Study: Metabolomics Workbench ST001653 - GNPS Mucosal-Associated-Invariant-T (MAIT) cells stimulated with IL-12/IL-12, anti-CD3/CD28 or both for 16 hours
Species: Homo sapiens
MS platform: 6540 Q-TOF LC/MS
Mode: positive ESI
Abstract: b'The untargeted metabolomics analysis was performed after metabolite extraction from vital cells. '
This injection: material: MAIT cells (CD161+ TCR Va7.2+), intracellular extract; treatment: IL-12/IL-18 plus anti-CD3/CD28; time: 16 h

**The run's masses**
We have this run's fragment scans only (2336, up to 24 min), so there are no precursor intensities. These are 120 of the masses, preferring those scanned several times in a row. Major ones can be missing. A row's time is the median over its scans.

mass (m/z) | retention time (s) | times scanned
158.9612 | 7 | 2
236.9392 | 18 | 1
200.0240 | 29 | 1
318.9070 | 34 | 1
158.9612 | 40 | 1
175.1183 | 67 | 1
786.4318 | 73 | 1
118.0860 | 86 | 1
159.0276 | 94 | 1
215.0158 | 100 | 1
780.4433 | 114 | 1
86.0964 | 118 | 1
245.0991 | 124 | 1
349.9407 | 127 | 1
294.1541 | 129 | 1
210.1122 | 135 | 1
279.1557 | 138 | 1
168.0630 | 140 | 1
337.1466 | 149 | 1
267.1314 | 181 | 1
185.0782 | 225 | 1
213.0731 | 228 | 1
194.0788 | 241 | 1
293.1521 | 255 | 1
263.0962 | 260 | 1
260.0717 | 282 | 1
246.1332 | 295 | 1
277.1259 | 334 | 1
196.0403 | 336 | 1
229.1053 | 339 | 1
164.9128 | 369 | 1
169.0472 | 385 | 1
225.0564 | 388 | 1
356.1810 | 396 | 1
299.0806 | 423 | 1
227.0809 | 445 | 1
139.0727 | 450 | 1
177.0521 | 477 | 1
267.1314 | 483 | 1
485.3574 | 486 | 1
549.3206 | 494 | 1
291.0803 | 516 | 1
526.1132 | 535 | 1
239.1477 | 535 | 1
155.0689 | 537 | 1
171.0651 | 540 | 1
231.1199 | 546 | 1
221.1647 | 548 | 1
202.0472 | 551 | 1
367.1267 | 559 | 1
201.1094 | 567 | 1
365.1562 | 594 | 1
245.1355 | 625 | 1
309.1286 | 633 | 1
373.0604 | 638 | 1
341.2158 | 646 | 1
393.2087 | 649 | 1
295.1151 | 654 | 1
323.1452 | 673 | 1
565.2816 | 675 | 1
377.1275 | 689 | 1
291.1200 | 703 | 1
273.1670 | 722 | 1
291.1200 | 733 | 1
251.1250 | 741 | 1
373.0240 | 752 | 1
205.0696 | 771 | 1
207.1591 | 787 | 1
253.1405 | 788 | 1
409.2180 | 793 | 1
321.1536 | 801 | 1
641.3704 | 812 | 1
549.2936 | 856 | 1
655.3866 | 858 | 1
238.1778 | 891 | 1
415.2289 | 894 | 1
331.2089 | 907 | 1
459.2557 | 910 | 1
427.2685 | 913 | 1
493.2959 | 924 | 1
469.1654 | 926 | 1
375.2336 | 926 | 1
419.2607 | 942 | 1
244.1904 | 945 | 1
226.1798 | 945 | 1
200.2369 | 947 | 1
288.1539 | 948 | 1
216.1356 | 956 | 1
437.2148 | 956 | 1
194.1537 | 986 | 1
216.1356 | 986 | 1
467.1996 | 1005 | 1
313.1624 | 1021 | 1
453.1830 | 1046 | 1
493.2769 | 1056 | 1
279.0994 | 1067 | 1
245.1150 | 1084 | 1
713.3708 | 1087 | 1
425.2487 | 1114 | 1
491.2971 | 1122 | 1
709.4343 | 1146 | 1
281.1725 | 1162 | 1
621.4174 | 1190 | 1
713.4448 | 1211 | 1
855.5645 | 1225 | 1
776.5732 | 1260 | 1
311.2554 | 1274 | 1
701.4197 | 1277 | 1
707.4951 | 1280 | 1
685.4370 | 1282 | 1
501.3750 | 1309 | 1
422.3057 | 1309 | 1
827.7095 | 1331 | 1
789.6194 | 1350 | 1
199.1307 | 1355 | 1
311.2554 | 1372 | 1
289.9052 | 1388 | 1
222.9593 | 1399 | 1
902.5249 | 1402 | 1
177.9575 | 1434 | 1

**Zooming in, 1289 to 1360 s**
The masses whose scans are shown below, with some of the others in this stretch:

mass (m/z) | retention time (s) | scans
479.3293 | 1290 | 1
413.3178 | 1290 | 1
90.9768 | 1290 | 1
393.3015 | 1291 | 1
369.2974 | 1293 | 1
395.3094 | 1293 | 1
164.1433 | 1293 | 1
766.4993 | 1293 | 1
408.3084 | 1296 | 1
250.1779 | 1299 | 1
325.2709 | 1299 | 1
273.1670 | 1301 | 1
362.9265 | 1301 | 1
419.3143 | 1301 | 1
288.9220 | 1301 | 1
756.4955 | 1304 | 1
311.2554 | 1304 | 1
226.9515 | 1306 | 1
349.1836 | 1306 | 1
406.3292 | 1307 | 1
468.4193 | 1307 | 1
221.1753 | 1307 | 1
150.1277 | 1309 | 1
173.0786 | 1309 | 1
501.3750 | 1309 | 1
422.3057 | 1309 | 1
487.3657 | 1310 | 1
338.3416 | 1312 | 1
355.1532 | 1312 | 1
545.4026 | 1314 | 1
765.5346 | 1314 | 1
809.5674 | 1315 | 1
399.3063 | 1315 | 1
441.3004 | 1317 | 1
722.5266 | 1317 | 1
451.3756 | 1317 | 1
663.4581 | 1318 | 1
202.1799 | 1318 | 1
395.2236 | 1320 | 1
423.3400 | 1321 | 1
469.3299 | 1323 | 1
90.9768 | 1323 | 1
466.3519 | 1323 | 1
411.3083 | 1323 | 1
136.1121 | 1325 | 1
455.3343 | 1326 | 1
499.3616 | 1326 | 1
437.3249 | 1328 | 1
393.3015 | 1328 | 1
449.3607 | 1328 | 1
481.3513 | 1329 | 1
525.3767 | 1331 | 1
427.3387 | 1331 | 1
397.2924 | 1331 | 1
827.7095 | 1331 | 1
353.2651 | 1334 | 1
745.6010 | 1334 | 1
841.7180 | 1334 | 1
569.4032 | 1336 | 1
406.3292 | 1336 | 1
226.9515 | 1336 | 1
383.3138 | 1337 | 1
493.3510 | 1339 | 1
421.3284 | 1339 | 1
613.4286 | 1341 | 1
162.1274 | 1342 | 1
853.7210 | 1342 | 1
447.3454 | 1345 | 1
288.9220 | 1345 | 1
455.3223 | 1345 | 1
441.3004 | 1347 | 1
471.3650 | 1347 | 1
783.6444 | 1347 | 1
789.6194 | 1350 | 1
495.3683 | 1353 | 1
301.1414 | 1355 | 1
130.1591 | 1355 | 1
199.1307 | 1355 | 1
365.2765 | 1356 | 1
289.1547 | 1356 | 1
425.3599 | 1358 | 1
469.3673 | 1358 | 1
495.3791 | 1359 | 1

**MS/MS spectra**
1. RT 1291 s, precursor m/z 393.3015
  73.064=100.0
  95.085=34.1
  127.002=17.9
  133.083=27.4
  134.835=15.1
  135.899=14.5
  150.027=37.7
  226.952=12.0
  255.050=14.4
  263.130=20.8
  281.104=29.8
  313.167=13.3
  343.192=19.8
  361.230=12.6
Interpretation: Fragments with one fitting formula: 127.002 C5H3O4+, 95.085 C7H11+.

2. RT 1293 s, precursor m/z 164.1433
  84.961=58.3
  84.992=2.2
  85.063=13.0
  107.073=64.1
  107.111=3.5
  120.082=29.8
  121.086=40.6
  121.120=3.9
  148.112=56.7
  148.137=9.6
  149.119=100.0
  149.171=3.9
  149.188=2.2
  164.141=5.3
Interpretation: Likely formula C11H17N ([M+H]+, ion C11H18N+). (p = 0.95).
Chance of each structure for C11H17N [M+H]+: N,N-dimethyl-4-propan-2-ylaniline, CC(C)c1ccc(N(C)C)cc1: 0.26 | N,N-dimethyl-4-propylaniline, CCCc1ccc(N(C)C)cc1: 0.06 | 4-butyl-3,5-dimethylpyridine, CCCCc1c(C)cncc1C: 0.03 | something else: 0.65
Peak formulas, by exact mass: m/z 149.119 C10H15N+• | m/z 148.112 C10H14N+ | m/z 120.082 C8H10N+ | m/z 107.073 C7H9N+•

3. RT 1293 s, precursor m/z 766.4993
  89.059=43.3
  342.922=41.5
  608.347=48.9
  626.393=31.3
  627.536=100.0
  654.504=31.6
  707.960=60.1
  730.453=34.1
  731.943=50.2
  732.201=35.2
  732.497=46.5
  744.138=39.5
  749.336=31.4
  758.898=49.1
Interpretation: Fragments with one fitting formula: 89.059 C4H9O2+. Commonly read as 89.059 (polyethylene glycol unit), though other structures fit.

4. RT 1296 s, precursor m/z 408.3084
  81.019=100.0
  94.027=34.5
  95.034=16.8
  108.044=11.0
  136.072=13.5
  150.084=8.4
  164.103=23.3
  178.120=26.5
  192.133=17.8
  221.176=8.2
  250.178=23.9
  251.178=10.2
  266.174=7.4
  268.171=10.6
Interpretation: Tentative composition C22H43NNaO4+. (p = 0.51).
Peak formulas, by exact mass: m/z 250.178 C13H25NNaO2+ | m/z 178.120 C9H17NNaO+ | m/z 108.044 C6H6NO+ | m/z 95.034 C2H7O4+ | m/z 94.027 C3H5NNaO+

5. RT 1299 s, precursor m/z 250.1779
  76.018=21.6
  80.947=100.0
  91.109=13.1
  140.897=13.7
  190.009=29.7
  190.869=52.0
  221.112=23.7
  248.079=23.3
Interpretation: Ion formula C13H25NNaO2+; adduct and structure open. This ion alone may not settle the call. Much of the strong signal is not assigned to this ion.

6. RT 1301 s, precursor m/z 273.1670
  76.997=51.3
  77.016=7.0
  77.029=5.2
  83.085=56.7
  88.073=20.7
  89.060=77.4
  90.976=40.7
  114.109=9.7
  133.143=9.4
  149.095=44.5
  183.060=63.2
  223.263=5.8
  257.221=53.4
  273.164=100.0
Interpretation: Fragments with one fitting formula: 89.060 C4H9O2+, 83.085 C6H11+. Commonly read as 89.060 (polyethylene glycol unit), though other structures fit.

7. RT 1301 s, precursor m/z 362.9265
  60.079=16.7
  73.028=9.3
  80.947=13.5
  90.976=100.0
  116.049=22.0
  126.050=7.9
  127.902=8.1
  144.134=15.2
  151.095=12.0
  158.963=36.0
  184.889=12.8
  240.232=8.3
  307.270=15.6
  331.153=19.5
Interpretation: Fragments with one fitting formula: 116.049 C8H6N+, 73.028 C3H5O2+.

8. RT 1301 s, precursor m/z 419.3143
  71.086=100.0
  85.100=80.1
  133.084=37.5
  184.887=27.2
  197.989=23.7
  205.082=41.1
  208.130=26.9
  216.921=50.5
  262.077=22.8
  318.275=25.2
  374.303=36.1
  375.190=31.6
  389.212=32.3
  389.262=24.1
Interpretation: Likely formula C26H42O4 ([M+H]+, ion C26H43O4+). Much of the strong signal is not assigned to this ion.

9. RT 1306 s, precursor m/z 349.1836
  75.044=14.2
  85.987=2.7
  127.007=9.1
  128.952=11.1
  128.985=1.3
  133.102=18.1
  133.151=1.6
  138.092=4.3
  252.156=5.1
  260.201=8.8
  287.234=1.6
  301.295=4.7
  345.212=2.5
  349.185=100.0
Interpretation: Fragments with one fitting formula: 133.102 C10H13+, 75.044 C3H7O2+.

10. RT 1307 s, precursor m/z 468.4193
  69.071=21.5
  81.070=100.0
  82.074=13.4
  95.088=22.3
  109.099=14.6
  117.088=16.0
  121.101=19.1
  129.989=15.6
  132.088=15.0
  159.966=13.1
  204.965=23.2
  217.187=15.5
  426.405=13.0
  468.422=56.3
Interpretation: Fragments with one fitting formula: 121.101 C9H13+, 81.070 C6H9+.

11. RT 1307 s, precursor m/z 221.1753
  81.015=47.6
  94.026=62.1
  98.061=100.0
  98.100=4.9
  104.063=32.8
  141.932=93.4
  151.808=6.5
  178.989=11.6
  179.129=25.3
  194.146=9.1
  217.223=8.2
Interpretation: Losses from the precursor: C3H6 to 179.129.

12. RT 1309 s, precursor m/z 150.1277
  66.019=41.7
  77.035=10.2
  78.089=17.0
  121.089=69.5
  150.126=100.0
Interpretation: Ion formula C10H16N+; adduct and structure open. (p = 0.97).
Peak formulas, by exact mass: m/z 150.126 C10H16N+ precursor | m/z 121.089 C8H11N+•

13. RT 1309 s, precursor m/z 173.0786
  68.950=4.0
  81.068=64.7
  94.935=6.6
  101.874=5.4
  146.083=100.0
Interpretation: Tentative composition C6H14NaO4+. Much of the strong signal is not assigned to this ion.

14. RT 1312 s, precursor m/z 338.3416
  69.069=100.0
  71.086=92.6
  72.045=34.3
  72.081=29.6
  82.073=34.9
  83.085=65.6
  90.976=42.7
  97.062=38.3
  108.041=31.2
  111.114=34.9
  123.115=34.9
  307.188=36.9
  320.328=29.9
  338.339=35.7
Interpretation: Likely formula C22H43NO ([M+H]+, ion C22H44NO+).

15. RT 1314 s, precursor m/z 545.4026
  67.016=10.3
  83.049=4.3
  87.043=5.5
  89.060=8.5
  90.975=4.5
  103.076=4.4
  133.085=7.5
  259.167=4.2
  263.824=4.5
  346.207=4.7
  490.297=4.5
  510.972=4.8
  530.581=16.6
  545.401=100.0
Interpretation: Tentative composition C28H58NaO8+. This ion alone may not settle the call.

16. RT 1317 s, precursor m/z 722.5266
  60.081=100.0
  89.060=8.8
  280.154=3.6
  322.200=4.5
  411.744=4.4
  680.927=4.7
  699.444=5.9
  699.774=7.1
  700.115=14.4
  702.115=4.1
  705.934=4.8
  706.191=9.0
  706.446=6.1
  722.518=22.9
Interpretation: Fragments with one fitting formula: 89.060 C4H9O2+, 60.081 C3H10N+.

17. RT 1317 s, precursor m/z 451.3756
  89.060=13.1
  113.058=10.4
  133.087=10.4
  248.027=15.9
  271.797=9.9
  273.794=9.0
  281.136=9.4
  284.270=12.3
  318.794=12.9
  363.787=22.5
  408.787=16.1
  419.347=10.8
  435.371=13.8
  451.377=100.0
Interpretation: Fragments with one fitting formula: 133.087 C6H13O3+, 89.060 C4H9O2+. Commonly read as 133.087 (polyethylene glycol unit), 89.060 (polyethylene glycol unit), though other structures fit.

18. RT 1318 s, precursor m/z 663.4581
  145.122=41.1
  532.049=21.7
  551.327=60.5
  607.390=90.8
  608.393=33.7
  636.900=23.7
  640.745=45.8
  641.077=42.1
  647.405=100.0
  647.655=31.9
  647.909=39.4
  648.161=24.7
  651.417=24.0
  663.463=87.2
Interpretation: Fragments with one fitting formula: 145.122 C8H17O2+.

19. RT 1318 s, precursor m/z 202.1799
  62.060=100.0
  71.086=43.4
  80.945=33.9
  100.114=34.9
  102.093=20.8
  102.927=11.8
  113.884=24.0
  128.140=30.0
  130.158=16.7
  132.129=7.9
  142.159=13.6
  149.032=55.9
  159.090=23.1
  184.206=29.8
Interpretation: Likely formula C11H23NO2 ([M+H]+, ion C11H24NO2+).

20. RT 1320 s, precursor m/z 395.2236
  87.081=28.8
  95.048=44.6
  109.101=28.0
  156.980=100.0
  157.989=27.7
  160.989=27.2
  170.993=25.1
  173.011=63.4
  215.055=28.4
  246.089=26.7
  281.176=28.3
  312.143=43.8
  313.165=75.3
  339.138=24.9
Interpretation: Fragments with one fitting formula: 109.101 C8H13+, 87.081 C5H11O+.

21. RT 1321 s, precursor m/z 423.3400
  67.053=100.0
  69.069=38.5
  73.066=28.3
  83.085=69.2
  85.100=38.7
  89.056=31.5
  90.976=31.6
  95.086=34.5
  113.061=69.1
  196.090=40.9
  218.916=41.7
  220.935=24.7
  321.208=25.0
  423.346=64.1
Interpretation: Fragments with one fitting formula: 95.086 C7H11+, 83.085 C6H11+, 73.066 C4H9O+, 69.069 C5H9+.

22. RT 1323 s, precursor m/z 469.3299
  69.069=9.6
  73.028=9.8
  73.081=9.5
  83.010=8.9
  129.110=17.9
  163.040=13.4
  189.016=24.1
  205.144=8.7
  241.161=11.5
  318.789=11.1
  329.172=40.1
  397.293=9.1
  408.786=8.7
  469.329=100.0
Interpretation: Tentative composition C28H46NaO4+. A better scan would help confirm this.

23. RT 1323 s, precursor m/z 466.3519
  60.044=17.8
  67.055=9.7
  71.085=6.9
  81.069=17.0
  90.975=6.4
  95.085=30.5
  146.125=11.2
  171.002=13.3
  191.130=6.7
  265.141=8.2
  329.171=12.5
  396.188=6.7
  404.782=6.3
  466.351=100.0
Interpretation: Tentative composition C27H48NO5+.

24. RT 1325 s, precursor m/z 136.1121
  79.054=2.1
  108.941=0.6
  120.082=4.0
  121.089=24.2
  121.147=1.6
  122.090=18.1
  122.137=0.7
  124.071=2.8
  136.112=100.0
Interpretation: Ion formula C9H14N+; adduct and structure open. (p = 1.00).
Peak formulas, by exact mass: m/z 136.112 C9H14N+ precursor | m/z 121.089 C8H11N+• | m/z 120.082 C8H10N+ | m/z 79.054 C6H7+

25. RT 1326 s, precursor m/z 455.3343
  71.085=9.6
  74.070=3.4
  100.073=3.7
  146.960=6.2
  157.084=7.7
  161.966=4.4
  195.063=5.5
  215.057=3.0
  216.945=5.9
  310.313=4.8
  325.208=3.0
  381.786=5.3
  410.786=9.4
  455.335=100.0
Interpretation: Fragments with one fitting formula: 71.085 C5H11+.

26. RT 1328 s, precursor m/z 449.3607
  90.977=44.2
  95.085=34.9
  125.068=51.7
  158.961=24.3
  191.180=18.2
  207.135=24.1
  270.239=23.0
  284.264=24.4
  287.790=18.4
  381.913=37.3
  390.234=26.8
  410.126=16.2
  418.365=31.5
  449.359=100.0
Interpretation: Fragments with one fitting formula: 95.085 C7H11+.

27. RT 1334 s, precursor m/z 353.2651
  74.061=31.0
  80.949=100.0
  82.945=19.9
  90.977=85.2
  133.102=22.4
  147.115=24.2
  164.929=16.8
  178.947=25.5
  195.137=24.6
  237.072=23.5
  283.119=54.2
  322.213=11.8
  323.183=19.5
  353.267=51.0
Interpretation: Fragments with one fitting formula: 133.102 C10H13+, 74.061 C3H8NO+.

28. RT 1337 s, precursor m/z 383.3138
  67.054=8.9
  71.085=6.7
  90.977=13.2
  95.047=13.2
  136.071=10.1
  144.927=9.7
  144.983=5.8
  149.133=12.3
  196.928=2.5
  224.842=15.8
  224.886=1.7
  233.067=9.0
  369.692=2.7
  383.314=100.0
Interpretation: Fragments with one fitting formula: 149.133 C11H17+, 71.085 C5H11+, 67.054 C5H7+.

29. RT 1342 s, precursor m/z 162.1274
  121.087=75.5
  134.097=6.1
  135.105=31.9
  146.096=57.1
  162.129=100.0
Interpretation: Likely formula C11H15N ([M+H]+, ion C11H16N+). (p = 0.91).
Chance of each structure: 5,6,7,8-Tetrahydro-2,4-dimethylquinoline, Cc1cc(C)c2c(n1)CCCC2 as [M+H]+: 0.28 | 1-ethyl-5,6,7,8-tetrahydroquinolin-1-ium, CC[n+]1cccc2c1CCCC2 as [M]+: 0.08 | something else: 0.64
Peak formulas, by exact mass: m/z 162.129 C11H16N+ precursor | m/z 146.096 C10H12N+ | m/z 135.105 C9H13N+• | m/z 134.097 C9H12N+

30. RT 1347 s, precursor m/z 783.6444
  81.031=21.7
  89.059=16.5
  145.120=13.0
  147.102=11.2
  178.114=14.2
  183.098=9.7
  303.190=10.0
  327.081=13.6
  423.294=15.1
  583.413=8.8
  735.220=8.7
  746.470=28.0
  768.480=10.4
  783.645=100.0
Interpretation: Fragments with one fitting formula: 147.102 C7H15O3+, 89.059 C4H9O2+. Commonly read as 89.059 (polyethylene glycol unit), though other structures fit.

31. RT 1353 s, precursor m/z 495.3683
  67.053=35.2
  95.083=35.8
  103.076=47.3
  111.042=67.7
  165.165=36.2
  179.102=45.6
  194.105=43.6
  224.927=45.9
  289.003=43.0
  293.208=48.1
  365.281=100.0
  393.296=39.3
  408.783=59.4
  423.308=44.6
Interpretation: Fragments with one fitting formula: 165.165 C12H21+, 103.076 C5H11O2+.

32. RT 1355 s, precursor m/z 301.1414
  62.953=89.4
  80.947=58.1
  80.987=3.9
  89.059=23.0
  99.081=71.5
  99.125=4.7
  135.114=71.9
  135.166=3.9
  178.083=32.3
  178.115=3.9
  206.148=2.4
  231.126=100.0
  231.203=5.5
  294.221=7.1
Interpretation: Fragments with one fitting formula: 99.081 C6H11O+, 89.059 C4H9O2+. Commonly read as 89.059 (polyethylene glycol unit), though other structures fit.

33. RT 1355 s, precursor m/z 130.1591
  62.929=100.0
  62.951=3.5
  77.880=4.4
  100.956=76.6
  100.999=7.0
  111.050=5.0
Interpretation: Tentative composition C8H20N+. Much of the strong signal is not assigned to this ion.

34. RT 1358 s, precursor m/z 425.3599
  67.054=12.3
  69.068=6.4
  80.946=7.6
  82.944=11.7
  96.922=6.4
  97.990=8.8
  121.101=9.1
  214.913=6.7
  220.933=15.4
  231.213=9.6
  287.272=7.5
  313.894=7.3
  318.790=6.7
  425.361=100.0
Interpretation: Fragments with one fitting formula: 121.101 C9H13+, 67.054 C5H7+.

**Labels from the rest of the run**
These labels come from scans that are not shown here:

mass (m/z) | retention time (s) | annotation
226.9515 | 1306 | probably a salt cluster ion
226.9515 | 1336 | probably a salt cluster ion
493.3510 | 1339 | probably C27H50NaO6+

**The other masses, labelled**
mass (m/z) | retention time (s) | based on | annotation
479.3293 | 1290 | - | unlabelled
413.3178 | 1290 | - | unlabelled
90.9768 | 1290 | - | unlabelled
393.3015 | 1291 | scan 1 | unlabelled
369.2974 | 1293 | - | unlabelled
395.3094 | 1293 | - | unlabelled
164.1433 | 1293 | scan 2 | probably C11H17N [M+H]+
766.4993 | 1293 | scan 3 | unlabelled
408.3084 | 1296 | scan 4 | tentatively C22H43NNaO4+
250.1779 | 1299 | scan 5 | probably C13H25NNaO2+ (the spectrum may be mixed)
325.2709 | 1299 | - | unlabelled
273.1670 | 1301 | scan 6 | unlabelled
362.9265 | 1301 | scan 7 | unlabelled
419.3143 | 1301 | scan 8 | probably C26H42O4 [M+H]+ (the spectrum may be mixed)
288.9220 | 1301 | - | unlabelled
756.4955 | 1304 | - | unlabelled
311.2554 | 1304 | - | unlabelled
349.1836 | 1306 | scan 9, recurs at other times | unlabelled (perhaps background, or a peak's tail)
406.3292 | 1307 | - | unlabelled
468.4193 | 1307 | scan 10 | unlabelled
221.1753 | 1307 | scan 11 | unlabelled
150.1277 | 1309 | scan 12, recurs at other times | C10H16N+ (perhaps background, or a peak's tail)
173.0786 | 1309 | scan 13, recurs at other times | tentatively C6H14NaO4+ (the spectrum may be mixed) (perhaps background, or a peak's tail)
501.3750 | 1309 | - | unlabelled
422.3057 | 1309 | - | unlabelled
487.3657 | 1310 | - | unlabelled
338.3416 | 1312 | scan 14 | probably C22H43NO [M+H]+
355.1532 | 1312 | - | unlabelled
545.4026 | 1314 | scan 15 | tentatively C28H58NaO8+
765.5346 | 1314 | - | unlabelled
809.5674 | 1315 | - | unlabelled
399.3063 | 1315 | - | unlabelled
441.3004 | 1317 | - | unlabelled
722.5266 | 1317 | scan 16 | unlabelled
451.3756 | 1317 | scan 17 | unlabelled
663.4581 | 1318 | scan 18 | unlabelled
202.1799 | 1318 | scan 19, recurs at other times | probably C11H23NO2 [M+H]+ (perhaps background, or a peak's tail)
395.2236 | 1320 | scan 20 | unlabelled
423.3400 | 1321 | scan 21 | unlabelled
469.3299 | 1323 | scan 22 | tentatively C28H46NaO4+
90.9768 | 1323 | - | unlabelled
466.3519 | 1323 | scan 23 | tentatively C27H48NO5+
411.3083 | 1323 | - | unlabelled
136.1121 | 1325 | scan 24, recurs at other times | C9H14N+ (perhaps background, or a peak's tail)
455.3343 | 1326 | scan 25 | unlabelled
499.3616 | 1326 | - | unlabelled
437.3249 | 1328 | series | probably a PEG-type polymer or detergent, one of a series 44.026 Da apart in neutral mass
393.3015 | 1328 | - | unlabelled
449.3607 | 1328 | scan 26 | unlabelled
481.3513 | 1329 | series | probably a PEG-type polymer or detergent, one of a series 44.026 Da apart in neutral mass
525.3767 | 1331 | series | probably a PEG-type polymer or detergent, one of a series 44.026 Da apart in neutral mass
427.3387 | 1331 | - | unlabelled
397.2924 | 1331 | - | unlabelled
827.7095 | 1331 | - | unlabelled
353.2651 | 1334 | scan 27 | unlabelled
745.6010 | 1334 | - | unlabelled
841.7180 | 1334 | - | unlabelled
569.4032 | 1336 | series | probably a PEG-type polymer or detergent, one of a series 44.026 Da apart in neutral mass
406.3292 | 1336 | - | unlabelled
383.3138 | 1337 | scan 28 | unlabelled
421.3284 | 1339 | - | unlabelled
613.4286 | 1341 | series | probably a PEG-type polymer or detergent, one of a series 44.026 Da apart in neutral mass
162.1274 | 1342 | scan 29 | probably C11H15N [M+H]+
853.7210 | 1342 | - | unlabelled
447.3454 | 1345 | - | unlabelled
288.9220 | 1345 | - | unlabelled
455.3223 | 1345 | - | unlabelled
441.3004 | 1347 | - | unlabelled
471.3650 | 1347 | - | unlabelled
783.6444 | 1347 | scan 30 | unlabelled
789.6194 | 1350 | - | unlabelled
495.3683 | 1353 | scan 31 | unlabelled
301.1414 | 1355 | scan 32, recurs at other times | unlabelled (perhaps background, or a peak's tail)
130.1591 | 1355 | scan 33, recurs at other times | tentatively C8H20N+ (the spectrum may be mixed) (perhaps background, or a peak's tail)
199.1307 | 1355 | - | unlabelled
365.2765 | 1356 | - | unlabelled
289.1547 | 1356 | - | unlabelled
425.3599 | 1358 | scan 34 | unlabelled
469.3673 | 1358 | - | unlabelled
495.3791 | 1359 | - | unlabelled